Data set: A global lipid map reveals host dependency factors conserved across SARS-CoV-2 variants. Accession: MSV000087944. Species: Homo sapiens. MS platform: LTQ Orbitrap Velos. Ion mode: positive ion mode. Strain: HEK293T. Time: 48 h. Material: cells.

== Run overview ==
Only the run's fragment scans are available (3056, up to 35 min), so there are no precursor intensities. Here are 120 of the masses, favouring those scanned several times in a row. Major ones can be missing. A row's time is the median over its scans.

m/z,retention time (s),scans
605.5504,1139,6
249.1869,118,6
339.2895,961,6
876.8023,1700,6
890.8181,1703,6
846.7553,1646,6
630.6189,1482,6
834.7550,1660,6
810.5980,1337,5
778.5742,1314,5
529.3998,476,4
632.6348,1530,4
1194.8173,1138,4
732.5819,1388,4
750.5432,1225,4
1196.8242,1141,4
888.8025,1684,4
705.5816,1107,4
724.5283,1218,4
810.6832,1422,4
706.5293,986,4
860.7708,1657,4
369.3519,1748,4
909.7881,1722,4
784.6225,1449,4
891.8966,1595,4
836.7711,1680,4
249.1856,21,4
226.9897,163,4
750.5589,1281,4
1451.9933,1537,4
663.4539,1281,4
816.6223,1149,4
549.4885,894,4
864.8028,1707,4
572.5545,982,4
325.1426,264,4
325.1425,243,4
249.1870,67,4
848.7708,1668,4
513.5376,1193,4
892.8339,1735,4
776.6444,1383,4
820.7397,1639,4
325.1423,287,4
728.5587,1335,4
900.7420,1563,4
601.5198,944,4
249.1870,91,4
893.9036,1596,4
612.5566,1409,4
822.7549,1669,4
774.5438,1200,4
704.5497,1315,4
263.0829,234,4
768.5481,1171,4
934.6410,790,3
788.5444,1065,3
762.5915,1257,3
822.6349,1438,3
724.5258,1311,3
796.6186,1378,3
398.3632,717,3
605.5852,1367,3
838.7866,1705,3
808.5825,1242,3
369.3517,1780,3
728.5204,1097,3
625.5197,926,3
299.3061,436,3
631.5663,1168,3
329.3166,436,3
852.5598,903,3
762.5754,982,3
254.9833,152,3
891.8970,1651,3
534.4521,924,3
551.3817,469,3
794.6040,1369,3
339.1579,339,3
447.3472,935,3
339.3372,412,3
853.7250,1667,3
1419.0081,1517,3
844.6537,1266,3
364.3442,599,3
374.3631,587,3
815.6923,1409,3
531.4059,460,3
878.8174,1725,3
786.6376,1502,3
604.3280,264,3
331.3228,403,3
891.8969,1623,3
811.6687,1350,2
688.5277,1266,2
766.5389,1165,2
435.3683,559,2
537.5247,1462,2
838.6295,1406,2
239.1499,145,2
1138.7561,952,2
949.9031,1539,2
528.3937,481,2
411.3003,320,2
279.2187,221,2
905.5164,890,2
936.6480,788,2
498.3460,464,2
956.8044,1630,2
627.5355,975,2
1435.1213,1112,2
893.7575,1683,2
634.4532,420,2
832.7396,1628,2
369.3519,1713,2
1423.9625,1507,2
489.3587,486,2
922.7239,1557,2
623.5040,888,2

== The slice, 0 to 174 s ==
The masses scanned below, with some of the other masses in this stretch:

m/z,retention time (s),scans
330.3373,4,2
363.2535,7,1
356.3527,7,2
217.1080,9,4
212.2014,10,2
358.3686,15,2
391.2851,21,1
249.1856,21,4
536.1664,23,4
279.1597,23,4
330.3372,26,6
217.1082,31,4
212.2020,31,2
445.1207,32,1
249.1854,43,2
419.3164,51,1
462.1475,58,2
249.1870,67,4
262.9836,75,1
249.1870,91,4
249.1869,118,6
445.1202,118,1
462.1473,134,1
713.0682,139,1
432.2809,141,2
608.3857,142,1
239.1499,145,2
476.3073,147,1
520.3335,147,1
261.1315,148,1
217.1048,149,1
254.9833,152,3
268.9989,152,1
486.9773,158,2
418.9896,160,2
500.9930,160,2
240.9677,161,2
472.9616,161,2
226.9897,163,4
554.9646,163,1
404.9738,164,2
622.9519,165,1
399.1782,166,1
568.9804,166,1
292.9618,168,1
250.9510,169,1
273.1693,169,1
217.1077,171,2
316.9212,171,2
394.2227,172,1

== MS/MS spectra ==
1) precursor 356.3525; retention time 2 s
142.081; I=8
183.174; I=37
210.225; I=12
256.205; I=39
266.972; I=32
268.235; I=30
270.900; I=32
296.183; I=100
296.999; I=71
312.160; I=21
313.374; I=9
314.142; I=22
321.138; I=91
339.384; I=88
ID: The ion is C22H46NO2+. Much of the strong signal is not assigned to this ion.

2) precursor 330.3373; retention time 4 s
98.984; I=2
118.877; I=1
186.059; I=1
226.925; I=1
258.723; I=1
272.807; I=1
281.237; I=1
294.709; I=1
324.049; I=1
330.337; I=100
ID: Best ion formula, uncertain: C20H44NO2+. This scan alone may not settle the call.

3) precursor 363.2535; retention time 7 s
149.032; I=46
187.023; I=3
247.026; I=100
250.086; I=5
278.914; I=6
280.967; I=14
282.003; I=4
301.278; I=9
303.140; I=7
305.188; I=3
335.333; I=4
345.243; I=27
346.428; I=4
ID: Best ion formula, uncertain: C22H35O4+. This scan alone may not settle the call. Much of the strong signal is not assigned to this ion.

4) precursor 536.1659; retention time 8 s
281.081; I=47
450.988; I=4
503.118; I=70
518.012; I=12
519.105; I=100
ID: Likely siloxane background ion. This scan alone may not settle the call.

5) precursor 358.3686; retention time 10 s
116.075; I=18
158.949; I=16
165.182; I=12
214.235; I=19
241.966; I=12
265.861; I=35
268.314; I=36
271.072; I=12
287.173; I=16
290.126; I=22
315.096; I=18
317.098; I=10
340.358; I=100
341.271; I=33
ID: Best ion formula, uncertain: C22H48NO2+. Much of the strong signal is not assigned to this ion.

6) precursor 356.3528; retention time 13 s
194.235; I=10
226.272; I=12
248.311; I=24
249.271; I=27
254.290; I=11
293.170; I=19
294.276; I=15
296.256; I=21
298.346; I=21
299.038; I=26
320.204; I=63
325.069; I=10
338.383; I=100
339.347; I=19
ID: Best ion formula, uncertain: C22H46NO2+. Much of the strong signal is not assigned to this ion.

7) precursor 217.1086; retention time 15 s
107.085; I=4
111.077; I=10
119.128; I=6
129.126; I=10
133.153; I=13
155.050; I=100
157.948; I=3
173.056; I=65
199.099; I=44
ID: Neutral losses: H2O to 199.099.

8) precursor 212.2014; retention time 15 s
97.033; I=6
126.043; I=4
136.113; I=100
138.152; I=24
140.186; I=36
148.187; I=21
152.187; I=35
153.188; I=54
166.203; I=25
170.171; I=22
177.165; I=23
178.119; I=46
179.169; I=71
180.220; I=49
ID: Best ion formula, uncertain: C13H26NO+. This scan alone may not settle the call. Much of the strong signal is not assigned to this ion.

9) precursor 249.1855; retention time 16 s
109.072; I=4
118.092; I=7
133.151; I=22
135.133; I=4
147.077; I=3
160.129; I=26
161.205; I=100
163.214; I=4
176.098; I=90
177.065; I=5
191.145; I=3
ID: Best ion formula, uncertain: C16H25O2+. This scan alone may not settle the call. Much of the strong signal is not assigned to this ion.

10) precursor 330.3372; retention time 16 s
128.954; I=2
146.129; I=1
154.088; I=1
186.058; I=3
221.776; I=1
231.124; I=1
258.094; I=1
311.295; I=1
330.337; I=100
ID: Best ion formula, uncertain: C20H44NO2+.

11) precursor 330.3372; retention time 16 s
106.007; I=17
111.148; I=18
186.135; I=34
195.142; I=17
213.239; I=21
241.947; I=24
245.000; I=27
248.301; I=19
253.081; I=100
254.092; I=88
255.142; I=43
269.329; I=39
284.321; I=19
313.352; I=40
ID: Best ion formula, uncertain: C20H44NO2+. Much of the strong signal is not assigned to this ion.

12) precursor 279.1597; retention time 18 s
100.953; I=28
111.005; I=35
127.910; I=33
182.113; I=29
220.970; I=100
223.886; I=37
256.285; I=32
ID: Best ion formula, uncertain: C16H23O4+. This scan alone may not settle the call.

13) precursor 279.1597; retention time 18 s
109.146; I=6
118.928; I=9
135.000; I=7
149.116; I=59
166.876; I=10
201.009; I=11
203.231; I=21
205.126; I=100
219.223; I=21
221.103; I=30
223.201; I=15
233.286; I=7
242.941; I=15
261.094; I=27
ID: Best ion formula, uncertain: C16H23O4+. This scan alone may not settle the call. Much of the strong signal is not assigned to this ion.

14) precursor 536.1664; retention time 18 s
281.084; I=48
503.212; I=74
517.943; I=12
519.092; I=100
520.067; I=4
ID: Likely siloxane background ion. This scan alone may not settle the call.

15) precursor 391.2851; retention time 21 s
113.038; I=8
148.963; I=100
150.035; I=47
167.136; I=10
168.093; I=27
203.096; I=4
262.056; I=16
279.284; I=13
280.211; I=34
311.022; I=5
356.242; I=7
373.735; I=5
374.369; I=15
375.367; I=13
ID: Best ion formula, uncertain: C24H39O4+. This scan alone may not settle the call. Much of the strong signal is not assigned to this ion.

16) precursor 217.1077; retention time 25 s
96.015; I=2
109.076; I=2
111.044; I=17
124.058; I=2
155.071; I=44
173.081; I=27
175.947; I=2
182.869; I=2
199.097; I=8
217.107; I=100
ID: Neutral losses: H2O to 199.097. Formula candidates: C10H17O5+ 0.66. If right, neutral C10H16O5, [M+H]+. If C10H17O5+: fragments: 199.097 C10H15O4+, 173.081 C8H13O4+, 155.071 C8H11O3+, 111.044 C6H7O2+.

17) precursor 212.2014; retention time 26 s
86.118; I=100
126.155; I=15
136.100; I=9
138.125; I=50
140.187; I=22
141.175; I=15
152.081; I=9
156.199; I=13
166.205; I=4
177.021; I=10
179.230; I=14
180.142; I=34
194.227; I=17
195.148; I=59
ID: Best ion formula, uncertain: C13H26NO+. This scan alone may not settle the call. Much of the strong signal is not assigned to this ion.

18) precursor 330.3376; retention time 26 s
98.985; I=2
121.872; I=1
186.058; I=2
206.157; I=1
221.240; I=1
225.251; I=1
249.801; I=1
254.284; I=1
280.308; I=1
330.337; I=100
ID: Best ion formula, uncertain: C20H44NO2+. This scan alone may not settle the call.

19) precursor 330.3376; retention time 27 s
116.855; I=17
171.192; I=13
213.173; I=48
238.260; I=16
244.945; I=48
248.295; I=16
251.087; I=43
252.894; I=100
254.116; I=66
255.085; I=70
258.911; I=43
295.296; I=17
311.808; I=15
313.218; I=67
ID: Best ion formula, uncertain: C20H44NO2+. This scan alone may not settle the call. Much of the strong signal is not assigned to this ion.

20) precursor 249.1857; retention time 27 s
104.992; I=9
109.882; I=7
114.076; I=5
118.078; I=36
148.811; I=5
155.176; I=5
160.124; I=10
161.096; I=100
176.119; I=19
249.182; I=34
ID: Best ion formula, uncertain: C16H25O2+. This scan alone may not settle the call.
Possible structures for C16H24O2 [M+H]+ (probability):
  0.10 Phenethyl octanoate, CCCCCCCC(=O)OCCc1ccccc1
  0.90 other
Peaks:
  118.078 C9H10+•
  160.124 C12H16+•
  161.096 C11H13O+ (loss of C5H12O)
  176.119 C12H16O+•

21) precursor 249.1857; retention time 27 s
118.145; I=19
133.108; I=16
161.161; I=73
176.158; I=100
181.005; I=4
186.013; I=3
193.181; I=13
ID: Best ion formula, uncertain: C16H25O2+. This scan alone may not settle the call. Much of the strong signal is not assigned to this ion.

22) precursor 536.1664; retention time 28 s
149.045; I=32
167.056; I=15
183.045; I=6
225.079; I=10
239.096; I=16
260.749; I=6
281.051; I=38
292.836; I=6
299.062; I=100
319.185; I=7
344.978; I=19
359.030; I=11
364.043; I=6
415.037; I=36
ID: Fragments with one fitting formula: 167.056 C6H7N4O2+, 149.045 C5H9O5+.

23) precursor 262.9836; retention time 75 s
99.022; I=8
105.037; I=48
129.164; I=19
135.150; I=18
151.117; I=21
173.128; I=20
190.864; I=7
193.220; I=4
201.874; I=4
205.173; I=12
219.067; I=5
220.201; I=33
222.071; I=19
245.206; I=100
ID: Unassigned.

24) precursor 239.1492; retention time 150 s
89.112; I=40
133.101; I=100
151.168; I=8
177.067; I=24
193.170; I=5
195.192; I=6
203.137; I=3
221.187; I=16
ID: The ion is C10H23O6+. This scan alone may not settle the call. Much of the strong signal is not assigned to this ion.

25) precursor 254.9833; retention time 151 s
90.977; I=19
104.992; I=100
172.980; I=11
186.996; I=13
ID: Reads as salt cluster ion (C5H7O6Na4+).

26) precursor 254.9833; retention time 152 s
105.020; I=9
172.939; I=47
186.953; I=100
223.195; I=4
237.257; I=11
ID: Reads as salt cluster ion (C5H7O6Na4+). This scan alone may not settle the call.

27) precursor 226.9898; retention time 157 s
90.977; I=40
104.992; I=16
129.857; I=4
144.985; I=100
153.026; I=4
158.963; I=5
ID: Likely inorganic or metal-containing ion.

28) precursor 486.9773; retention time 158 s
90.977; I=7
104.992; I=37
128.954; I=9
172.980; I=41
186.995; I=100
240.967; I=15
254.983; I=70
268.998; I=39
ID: Reads as salt cluster ion (C10H12O10F3Na6+).

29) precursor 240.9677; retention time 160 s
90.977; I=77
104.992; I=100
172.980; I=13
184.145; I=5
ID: Reads as salt cluster ion (C4H5O6Na4+).

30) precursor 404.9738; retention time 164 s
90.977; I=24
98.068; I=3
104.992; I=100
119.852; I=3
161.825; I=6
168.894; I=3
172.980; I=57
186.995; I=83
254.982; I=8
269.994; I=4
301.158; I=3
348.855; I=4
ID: Reads as salt cluster ion (C8H9O8F3Na5+).

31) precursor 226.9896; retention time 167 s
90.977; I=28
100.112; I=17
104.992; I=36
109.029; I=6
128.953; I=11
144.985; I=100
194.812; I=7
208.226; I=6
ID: Likely inorganic or metal-containing ion.

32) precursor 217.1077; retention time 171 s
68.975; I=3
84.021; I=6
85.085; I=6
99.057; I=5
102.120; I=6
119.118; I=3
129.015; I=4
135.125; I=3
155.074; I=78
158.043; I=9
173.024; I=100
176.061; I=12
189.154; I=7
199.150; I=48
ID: The ion is C10H17O5+. This scan alone may not settle the call. Much of the strong signal is not assigned to this ion.

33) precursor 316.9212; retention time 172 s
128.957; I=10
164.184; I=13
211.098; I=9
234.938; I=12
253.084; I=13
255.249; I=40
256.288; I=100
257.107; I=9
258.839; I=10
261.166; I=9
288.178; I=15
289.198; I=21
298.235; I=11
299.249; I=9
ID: Likely inorganic or metal-containing ion. This scan alone may not settle the call.

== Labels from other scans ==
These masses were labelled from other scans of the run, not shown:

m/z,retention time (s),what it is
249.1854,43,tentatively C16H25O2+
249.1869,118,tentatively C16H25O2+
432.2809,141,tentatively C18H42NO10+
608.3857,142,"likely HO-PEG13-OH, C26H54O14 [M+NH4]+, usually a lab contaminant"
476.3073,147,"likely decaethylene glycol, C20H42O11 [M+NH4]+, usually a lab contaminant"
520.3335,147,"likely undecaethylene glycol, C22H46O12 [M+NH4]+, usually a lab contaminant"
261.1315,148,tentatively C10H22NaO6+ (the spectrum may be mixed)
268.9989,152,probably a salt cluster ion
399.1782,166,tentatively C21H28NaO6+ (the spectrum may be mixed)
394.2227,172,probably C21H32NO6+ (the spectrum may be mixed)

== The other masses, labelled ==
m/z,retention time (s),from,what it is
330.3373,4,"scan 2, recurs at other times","tentatively C20H44NO2+ (perhaps background, or a peak's tail)"
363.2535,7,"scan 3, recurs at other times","tentatively C22H35O4+ (the spectrum may be mixed) (perhaps background, or a peak's tail)"
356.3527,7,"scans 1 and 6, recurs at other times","probably C22H46NO2+ (the spectrum may be mixed) (perhaps background, or a peak's tail)"
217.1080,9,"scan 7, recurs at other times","unknown (perhaps background, or a peak's tail)"
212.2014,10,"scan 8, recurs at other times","tentatively C13H26NO+ (the spectrum may be mixed) (perhaps background, or a peak's tail)"
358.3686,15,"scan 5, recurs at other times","tentatively C22H48NO2+ (the spectrum may be mixed) (perhaps background, or a peak's tail)"
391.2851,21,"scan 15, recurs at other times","tentatively C24H39O4+ (the spectrum may be mixed) (perhaps background, or a peak's tail)"
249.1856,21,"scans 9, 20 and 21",tentatively C16H25O2+ (the spectrum may be mixed)
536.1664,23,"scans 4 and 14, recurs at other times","probably a siloxane background ion (perhaps background, or a peak's tail)"
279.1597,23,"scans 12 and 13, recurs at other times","tentatively C16H23O4+ (perhaps background, or a peak's tail)"
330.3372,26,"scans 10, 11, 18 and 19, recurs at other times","tentatively C20H44NO2+ (perhaps background, or a peak's tail)"
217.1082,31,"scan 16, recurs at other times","unknown (perhaps background, or a peak's tail)"
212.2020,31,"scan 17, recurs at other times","tentatively C13H26NO+ (the spectrum may be mixed) (perhaps background, or a peak's tail)"
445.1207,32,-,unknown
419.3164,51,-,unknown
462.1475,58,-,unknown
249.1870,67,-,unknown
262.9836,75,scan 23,unknown
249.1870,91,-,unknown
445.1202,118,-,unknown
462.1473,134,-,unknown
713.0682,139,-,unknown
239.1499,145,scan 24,probably C10H23O6+ (the spectrum may be mixed)
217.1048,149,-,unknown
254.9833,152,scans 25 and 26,probably a salt cluster ion
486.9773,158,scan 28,probably a salt cluster ion
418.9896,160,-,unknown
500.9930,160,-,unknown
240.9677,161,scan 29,probably a salt cluster ion
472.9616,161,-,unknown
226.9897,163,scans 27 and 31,probably an inorganic or metal-containing ion
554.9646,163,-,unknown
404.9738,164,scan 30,probably a salt cluster ion
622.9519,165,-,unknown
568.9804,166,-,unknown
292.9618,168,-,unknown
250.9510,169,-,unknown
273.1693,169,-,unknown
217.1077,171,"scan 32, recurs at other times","probably C10H17O5+ (the spectrum may be mixed) (perhaps background, or a peak's tail)"
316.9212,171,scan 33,probably an inorganic or metal-containing ion